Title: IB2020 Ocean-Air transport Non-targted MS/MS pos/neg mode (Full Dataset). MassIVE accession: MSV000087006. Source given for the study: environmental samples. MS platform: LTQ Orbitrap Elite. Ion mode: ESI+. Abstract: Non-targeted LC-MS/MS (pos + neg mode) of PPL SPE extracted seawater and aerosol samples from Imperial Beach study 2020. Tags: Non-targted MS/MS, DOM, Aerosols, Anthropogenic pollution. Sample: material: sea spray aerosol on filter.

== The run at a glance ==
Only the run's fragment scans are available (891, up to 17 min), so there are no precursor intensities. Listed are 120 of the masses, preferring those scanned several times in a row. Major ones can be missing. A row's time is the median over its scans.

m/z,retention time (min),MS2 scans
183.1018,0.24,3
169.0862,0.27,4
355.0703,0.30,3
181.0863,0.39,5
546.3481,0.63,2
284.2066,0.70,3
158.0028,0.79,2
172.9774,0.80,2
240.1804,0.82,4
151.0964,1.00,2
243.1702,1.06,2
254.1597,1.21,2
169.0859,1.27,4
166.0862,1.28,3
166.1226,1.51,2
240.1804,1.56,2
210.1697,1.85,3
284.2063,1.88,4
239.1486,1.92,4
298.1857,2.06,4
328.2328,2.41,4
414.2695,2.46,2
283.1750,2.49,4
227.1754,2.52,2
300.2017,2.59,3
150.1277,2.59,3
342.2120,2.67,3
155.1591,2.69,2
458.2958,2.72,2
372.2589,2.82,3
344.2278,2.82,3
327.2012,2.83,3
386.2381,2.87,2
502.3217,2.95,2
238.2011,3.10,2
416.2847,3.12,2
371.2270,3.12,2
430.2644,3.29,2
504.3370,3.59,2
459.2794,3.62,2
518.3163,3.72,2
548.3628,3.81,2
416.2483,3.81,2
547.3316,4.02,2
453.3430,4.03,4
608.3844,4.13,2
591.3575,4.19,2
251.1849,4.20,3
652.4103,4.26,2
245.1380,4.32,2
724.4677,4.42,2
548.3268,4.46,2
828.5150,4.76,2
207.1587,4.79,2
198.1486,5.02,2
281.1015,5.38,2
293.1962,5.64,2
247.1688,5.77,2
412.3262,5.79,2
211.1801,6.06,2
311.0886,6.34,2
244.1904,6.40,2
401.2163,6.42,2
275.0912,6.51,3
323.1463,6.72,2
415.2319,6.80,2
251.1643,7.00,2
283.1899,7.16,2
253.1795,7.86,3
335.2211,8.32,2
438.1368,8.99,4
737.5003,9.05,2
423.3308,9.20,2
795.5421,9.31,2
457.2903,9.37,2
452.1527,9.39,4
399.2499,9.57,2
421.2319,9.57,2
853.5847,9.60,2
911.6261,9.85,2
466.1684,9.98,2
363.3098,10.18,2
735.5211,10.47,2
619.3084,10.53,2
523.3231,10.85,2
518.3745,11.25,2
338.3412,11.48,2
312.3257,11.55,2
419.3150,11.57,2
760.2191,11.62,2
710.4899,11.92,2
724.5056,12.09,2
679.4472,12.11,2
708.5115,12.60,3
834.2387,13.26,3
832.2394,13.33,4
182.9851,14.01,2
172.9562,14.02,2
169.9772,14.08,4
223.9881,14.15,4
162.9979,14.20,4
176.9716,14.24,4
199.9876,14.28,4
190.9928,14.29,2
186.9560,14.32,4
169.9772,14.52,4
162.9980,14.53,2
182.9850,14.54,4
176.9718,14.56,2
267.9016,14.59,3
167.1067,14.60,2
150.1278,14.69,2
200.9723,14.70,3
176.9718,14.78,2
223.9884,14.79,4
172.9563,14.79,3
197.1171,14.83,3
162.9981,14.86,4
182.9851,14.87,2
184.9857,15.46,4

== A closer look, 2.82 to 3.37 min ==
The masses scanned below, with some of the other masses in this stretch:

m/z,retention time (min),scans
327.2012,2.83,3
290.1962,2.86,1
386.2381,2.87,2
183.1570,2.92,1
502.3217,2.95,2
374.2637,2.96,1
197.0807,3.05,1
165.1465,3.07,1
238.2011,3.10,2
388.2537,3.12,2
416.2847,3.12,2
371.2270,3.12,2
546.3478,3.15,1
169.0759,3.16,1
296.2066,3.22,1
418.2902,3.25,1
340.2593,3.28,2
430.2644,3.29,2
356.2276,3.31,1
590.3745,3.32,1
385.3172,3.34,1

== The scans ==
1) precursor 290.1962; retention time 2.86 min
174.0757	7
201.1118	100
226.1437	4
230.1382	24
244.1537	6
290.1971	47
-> Tentative composition C14H28NO5+. This scan alone may not settle the call. Confidence 0.52.
Peak assignments:
- 290.1971 C14H28NO5+ precursor
- 244.1537 C12H22NO4+ (loss of C2H6O)
- 230.1382 C11H20NO4+ (loss of C3H8O)
- 201.1118 C10H17O4+ (loss of C4H11NO)
- 174.0757 C7H12NO4+ (loss of C7H16O)

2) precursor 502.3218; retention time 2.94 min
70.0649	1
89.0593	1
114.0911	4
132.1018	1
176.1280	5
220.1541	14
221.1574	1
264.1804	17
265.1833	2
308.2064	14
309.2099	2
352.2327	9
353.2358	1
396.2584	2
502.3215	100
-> Tentative composition C22H48NO11+. Confidence 0.63.
Peak assignments:
- 502.3215 C22H48NO11+ precursor
- 396.2584 C18H38NO8+ (loss of C4H10O3)
- 352.2327 C16H34NO7+ (loss of C6H14O4)
- 308.2064 C14H30NO6+ (loss of C8H18O5)
- 264.1804 C12H26NO5+
- 220.1541 C10H22NO4+
- 176.1280 C8H18NO3+
- 132.1018 C6H14NO2+
- 114.0911 C6H12NO+
- 89.0593 C4H9O2+
Structure candidates for C22H47NO11 [M+H]+, most likely first:
- 0.09 OCCOCCOCCOCCNCCOCCOCCOCCOCCOCCOCCO
- 0.07 OCCOCCOCCOCCOCCNCCOCCOCCOCCOCCOCCO
- 0.03 OCCOCCOCCOCCOCCN(CCO)CCOCCOCCOCCOCCO (in silico)
- 0.03 OCCOCCOCCOCCN(CCOCCOCCO)CCOCCOCCOCCO (in silico)
- 0.78 none of these

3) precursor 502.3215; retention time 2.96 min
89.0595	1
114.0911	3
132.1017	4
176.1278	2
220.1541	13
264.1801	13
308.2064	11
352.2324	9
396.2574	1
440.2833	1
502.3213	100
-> Tentative composition C22H48NO11+. Confidence 0.63.
Peak assignments:
- 502.3213 C22H48NO11+ precursor
- 440.2833 C20H42NO9+ (loss of C2H6O2)
- 396.2574 C18H38NO8+ (loss of C4H10O3)
- 352.2324 C16H34NO7+ (loss of C6H14O4)
- 308.2064 C14H30NO6+ (loss of C8H18O5)
- 264.1801 C12H26NO5+
- 220.1541 C10H22NO4+
- 176.1278 C8H18NO3+
- 132.1017 C6H14NO2+
- 114.0911 C6H12NO+
- 89.0595 C4H9O2+
Structure candidates for C22H47NO11 [M+H]+, most likely first:
- 0.09 OCCOCCOCCOCCNCCOCCOCCOCCOCCOCCOCCO
- 0.07 OCCOCCOCCOCCOCCNCCOCCOCCOCCOCCOCCO
- 0.03 OCCOCCOCCOCCOCCN(CCO)CCOCCOCCOCCOCCO (in silico)
- 0.03 OCCOCCOCCOCCN(CCOCCOCCO)CCOCCOCCOCCO (in silico)
- 0.78 none of these

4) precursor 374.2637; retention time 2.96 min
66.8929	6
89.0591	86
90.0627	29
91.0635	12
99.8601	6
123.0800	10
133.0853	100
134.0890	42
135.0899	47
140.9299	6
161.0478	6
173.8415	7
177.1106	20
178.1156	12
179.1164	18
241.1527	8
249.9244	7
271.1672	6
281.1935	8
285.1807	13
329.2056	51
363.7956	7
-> Tentative composition C18H36N3O5+. Another ion of the same compound would help confirm this. Confidence 0.53.
Peak assignments:
- 329.2056 C16H29N2O5+ (loss of C2H7N)
- 285.1807 C14H25N2O4+ (loss of C4H11NO)
- 123.0800 C8H11O+

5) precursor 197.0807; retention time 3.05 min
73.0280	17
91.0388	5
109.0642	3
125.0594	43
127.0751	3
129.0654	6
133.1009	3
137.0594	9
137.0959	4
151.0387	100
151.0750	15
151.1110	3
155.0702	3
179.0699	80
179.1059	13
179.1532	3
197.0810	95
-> Tentatively beta-Hydroxypropiovanillone, COc1cc(C(=O)CCO)ccc1O (C10H12O4, [M+H]+). Confidence 0.56. Likely class: Organooxygen compounds.
Peak assignments:
- 197.0810 C10H13O4+ precursor
- 179.0699 C10H11O3+ (loss of H2O)
- 151.0750 C9H11O2+ (loss of CH2O2)
- 151.0387 C8H7O3+ (loss of C2H6O)
- 137.0594 C8H9O2+ (loss of C2H4O2)
- 125.0594 C7H9O2+ (loss of C3H4O2)
- 91.0388 C3H7O3+ (loss of C7H6O)
- 73.0280 C3H5O2+ (loss of C7H8O2)
Structure candidates for C10H12O4 [M+H]+, most likely first:
- 0.56 beta-Hydroxypropiovanillone, COc1cc(C(=O)CCO)ccc1O
- 0.03 3-hydroxy-1-(3-hydroxy-4-methoxyphenyl)propan-1-one, COc1ccc(C(=O)CCO)cc1O
- 0.41 none of these

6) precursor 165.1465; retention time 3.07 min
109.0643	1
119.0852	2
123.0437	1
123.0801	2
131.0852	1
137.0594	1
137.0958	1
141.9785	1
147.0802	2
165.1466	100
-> Tentative composition C11H18N+. What was isolated is the M+1 isotope of that ion.

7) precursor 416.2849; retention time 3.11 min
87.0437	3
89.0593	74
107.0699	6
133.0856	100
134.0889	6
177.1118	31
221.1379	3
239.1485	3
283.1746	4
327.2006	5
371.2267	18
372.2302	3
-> C18H42NO9+; most likely C18H38O9 as [M+NH4]+. No structure assigned. Confidence 0.84. Likely class: Organooxygen compounds.
Peak assignments:
- 371.2267 C16H35O9+ (loss of C2H7N)
- 327.2006 C14H31O8+ (loss of C4H11NO)
- 283.1746 C12H27O7+ (loss of C6H15NO2)
- 177.1118 C8H17O4+
- 133.0856 C6H13O3+
- 107.0699 C4H11O3+
- 89.0593 C4H9O2+
Structure candidates for C18H38O9 [M+NH4]+, most likely first:
- 0.41 3,6,9,12,15,18,21,24-octaoxahexacosan-1-ol, CCOCCOCCOCCOCCOCCOCCOCCOCCO
- 0.59 none of these

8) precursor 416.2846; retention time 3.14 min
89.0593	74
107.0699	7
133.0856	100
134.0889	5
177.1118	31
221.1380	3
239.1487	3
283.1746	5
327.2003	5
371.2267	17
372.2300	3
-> C18H42NO9+; most likely C18H38O9 as [M+NH4]+. No structure assigned. Confidence 0.84. Likely class: Organooxygen compounds.
Peak assignments:
- 371.2267 C16H35O9+ (loss of C2H7N)
- 327.2003 C14H31O8+ (loss of C4H11NO)
- 283.1746 C12H27O7+ (loss of C6H15NO2)
- 177.1118 C8H17O4+
- 133.0856 C6H13O3+
- 107.0699 C4H11O3+
- 89.0593 C4H9O2+
Structure candidates for C18H38O9 [M+NH4]+, most likely first:
- 0.41 3,6,9,12,15,18,21,24-octaoxahexacosan-1-ol, CCOCCOCCOCCOCCOCCOCCOCCOCCO
- 0.59 none of these

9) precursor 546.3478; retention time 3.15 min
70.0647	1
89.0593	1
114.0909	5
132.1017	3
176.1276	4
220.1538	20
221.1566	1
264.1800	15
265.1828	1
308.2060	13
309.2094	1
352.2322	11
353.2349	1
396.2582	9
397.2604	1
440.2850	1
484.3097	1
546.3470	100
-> C24H52NO12+; most likely C24H51NO12 as [M+H]+. No structure assigned. Confidence 0.73.
Peak assignments:
- 546.3470 C24H52NO12+ precursor
- 484.3097 C22H46NO10+ (loss of C2H6O2)
- 440.2850 C20H42NO9+ (loss of C4H10O3)
- 396.2582 C18H38NO8+ (loss of C6H14O4)
- 352.2322 C16H34NO7+ (loss of C8H18O5)
- 308.2060 C14H30NO6+
- 264.1800 C12H26NO5+
- 220.1538 C10H22NO4+
- 176.1276 C8H18NO3+
- 132.1017 C6H14NO2+
- 114.0909 C6H12NO+
- 89.0593 C4H9O2+
Structure candidates for C24H51NO12 [M+H]+, most likely first:
- 0.10 OCCOCCOCCOCCOCCOCCNCCOCCOCCOCCOCCOCCO
- 0.08 OCCOCCOCCOCCNCCOCCOCCOCCOCCOCCOCCOCCO
- 0.05 OCCOCCOCCOCCOCCNCCOCCOCCOCCOCCOCCOCCO
- 0.77 none of these

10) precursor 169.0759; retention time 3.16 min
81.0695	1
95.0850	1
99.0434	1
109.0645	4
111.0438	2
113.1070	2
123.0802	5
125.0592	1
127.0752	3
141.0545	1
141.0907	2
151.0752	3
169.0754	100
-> By mass alone: 95.0850 C7H11+, 81.0695 C6H9+.

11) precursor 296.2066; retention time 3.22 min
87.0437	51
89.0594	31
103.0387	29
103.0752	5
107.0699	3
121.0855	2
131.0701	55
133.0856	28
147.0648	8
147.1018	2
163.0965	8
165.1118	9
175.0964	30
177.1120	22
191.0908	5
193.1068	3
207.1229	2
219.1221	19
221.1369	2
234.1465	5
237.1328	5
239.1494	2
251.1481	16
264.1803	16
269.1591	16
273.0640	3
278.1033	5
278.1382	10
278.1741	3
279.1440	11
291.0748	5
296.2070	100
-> Tentative composition C13H30NO6+. Confidence 0.65.
Peak assignments:
- 296.2070 C13H30NO6+ precursor
- 264.1803 C12H26NO5+ (loss of CH4O)
- 251.1481 C11H23O6+ (loss of C2H7N)
- 237.1328 C10H21O6+ (loss of C3H9N)
- 219.1221 C10H19O5+
- 193.1068 C8H17O5+ (loss of C5H13NO)
- 177.1120 C8H17O4+ (loss of C5H13NO2)
- 165.1118 C7H17O4+ (loss of C6H13NO2)
- 163.0965 C7H15O4+ (loss of C6H15NO2)
- 147.1018 C7H15O3+ (loss of C6H15NO3)
- 147.0648 C6H11O4+
- 133.0856 C6H13O3+ (loss of C7H17NO3)
- 131.0701 C6H11O3+
- 107.0699 C4H11O3+ (loss of C9H19NO3)
- 103.0752 C5H11O2+ (loss of C8H19NO4)
- 103.0387 C4H7O3+
- 89.0594 C4H9O2+
- 87.0437 C4H7O2+

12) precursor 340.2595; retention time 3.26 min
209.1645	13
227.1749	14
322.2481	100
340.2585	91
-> [M+H]+ of C18H33N3O3, probably O=C1CCCCCNC(=O)CCCCCNC(=O)CCCCCN1. Confidence 0.75. Likely class: Lactams.
Peak assignments:
- 340.2585 C18H34N3O3+ precursor
- 322.2481 C18H32N3O2+ (loss of H2O)
- 227.1749 C12H23N2O2+ (loss of C6H11NO)
- 209.1645 C12H21N2O+ (loss of C6H13NO2)
Structure candidates for C18H33N3O3 [M+H]+, most likely first:
- 0.75 O=C1CCCCCNC(=O)CCCCCNC(=O)CCCCCN1
- 0.25 none of these

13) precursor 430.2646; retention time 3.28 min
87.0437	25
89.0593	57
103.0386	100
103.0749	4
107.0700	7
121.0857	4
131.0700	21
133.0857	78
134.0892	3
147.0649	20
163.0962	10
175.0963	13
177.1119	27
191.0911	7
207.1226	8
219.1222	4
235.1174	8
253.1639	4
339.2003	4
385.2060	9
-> Tentatively CCOC(=O)COCCOCCOCCOCCOCCOCCOCCO (C18H36O10, [M+NH4]+). Confidence 0.69. Likely class: Carboxylic acids and derivatives.
Peak assignments:
- 385.2060 C16H33O10+ (loss of C2H7N)
- 339.2003 C15H31O8+ (loss of C3H9NO2)
- 235.1174 C10H19O6+
- 207.1226 C9H19O5+
- 191.0911 C8H15O5+
- 177.1119 C8H17O4+
- 175.0963 C8H15O4+
- 163.0962 C7H15O4+
- 147.0649 C6H11O4+
- 133.0857 C6H13O3+
- 131.0700 C6H11O3+
- 121.0857 C5H13O3+
- 107.0700 C4H11O3+
- 103.0386 C4H7O3+
- 89.0593 C4H9O2+
- 87.0437 C4H7O2+
Structure candidates for C18H36O10 [M+NH4]+, most likely first:
- 0.69 CCOC(=O)COCCOCCOCCOCCOCCOCCOCCO
- 0.05 COC(=O)CCOCCOCCOCCOCCOCCOCCOCCO
- 0.26 none of these

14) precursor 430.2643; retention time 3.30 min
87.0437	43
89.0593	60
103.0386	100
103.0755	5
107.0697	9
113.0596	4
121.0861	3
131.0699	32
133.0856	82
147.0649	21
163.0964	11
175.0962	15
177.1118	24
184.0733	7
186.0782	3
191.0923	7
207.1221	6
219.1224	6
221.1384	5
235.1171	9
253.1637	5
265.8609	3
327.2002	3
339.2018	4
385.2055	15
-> Tentatively CCOC(=O)COCCOCCOCCOCCOCCOCCOCCO (C18H36O10, [M+NH4]+). Confidence 0.68. Likely class: Carboxylic acids and derivatives.
Peak assignments:
- 385.2055 C16H33O10+ (loss of C2H7N)
- 253.1637 C11H25O6+ (loss of C7H15NO4)
- 235.1171 C10H19O6+
- 221.1384 C10H21O5+
- 219.1224 C10H19O5+
- 207.1221 C9H19O5+
- 177.1118 C8H17O4+
- 175.0962 C8H15O4+
- 163.0964 C7H15O4+
- 147.0649 C6H11O4+
- 133.0856 C6H13O3+
- 131.0699 C6H11O3+
- 113.0596 C6H9O2+
- 107.0697 C4H11O3+
- 103.0755 C5H11O2+
- 103.0386 C4H7O3+
- 89.0593 C4H9O2+
- 87.0437 C4H7O2+
Structure candidates for C18H36O10 [M+NH4]+, most likely first:
- 0.68 CCOC(=O)COCCOCCOCCOCCOCCOCCOCCO
- 0.05 COC(=O)CCOCCOCCOCCOCCOCCOCCOCCO
- 0.27 none of these

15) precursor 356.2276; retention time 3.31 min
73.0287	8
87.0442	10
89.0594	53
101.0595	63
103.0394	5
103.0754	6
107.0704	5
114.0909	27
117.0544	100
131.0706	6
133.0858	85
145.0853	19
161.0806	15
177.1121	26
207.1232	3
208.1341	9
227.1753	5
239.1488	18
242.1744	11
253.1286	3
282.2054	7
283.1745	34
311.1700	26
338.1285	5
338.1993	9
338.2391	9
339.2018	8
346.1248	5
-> Tentative composition C15H34NO8+. Confidence 0.89.
Peak assignments:
- 311.1700 C13H27O8+ (loss of C2H7N)
- 283.1745 C12H27O7+ (loss of C3H7NO)
- 242.1744 C13H24NO3+
- 239.1488 C10H23O6+ (loss of C5H11NO2)
- 177.1121 C8H17O4+ (loss of C7H17NO4)
- 161.0806 C7H13O4+
- 145.0853 C7H13O3+
- 133.0858 C6H13O3+
- 131.0706 C6H11O3+
- 117.0544 C5H9O3+
- 107.0704 C4H11O3+
- 103.0754 C5H11O2+
- 103.0394 C4H7O3+
- 101.0595 C5H9O2+
- 89.0594 C4H9O2+
- 87.0442 C4H7O2+
- 73.0287 C3H5O2+

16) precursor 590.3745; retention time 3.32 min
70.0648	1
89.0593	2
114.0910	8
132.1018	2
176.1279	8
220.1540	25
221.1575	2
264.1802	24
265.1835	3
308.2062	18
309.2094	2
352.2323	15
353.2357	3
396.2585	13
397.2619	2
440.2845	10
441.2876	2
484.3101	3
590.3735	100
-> Tentative composition C26H56NO13+. Confidence 0.53.
Peak assignments:
- 590.3735 C26H56NO13+ precursor
- 484.3101 C22H46NO10+ (loss of C4H10O3)
- 440.2845 C20H42NO9+ (loss of C6H14O4)
- 396.2585 C18H38NO8+ (loss of C8H18O5)
- 352.2323 C16H34NO7+
- 308.2062 C14H30NO6+
- 264.1802 C12H26NO5+
- 220.1540 C10H22NO4+
- 176.1279 C8H18NO3+
- 132.1018 C6H14NO2+
- 114.0910 C6H12NO+
- 89.0593 C4H9O2+
- 70.0648 C4H8N+
Structure candidates for C26H55NO13 [M+H]+, most likely first:
- 0.06 OCCOCCOCCOCCOCCOCCNCCOCCOCCOCCOCCOCCOCCO
- 0.05 NCCOCCOCCOCCOCCOCCOCCOCCOCCOCCOCCOCCOCCO
- 0.89 none of these

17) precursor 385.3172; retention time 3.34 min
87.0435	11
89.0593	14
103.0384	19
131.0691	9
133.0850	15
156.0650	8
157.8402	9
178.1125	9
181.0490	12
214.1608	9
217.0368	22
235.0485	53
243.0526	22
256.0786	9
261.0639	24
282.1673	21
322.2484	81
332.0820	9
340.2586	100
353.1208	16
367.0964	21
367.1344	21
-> Precursor loses C2H7N to 340.2586. By mass alone: 156.0650 C7H10NO3+, 103.0384 C4H7O3+, 89.0593 C4H9O2+, 87.0435 C4H7O2+.

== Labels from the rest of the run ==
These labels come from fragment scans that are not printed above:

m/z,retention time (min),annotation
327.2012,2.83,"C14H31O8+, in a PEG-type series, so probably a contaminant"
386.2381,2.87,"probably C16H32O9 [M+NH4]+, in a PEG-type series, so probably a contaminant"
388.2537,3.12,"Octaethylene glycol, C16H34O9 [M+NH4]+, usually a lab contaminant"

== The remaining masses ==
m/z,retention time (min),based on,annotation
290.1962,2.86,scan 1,tentatively C14H28NO5+
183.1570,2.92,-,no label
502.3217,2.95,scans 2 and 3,"tentatively C22H48NO11+, in a PEG-type series, so probably a contaminant"
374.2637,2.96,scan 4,tentatively C18H36N3O5+
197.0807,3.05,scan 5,"tentatively beta-Hydroxypropiovanillone, C10H12O4 [M+H]+"
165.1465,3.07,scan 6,perhaps an isotope peak of C11H18N+
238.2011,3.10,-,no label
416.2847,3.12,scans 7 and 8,"probably C18H38O9 [M+NH4]+, in a PEG-type series, so probably a contaminant"
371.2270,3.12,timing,"probably [M+H]+ of the molecule that gives 388.2537 (Octaethylene glycol), usually a lab contaminant"
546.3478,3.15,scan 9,"probably C24H51NO12 [M+H]+, in a PEG-type series, so probably a contaminant"
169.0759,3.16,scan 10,no label
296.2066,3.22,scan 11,tentatively C13H30NO6+
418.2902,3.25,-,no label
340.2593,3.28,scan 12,"likely O=C1CCCCCNC(=O)CCCCCNC(=O)CCCCCN1, C18H33N3O3 [M+H]+, usually a lab contaminant"
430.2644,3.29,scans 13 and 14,"tentatively CCOC(=O)COCCOCCOCCOCCOCCOCCOCCO, C18H36O10 [M+NH4]+, usually a lab contaminant"
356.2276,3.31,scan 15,tentatively C15H34NO8+
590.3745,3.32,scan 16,"tentatively C26H56NO13+, in a PEG-type series, so probably a contaminant"
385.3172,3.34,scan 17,no label

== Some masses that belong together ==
- At 3.12 min, 2 masses probably come from one molecule, Octaethylene glycol (C16H34O9), usually a lab contaminant: 388.2537 [M+NH4]+ and 371.2270 [M+H]+.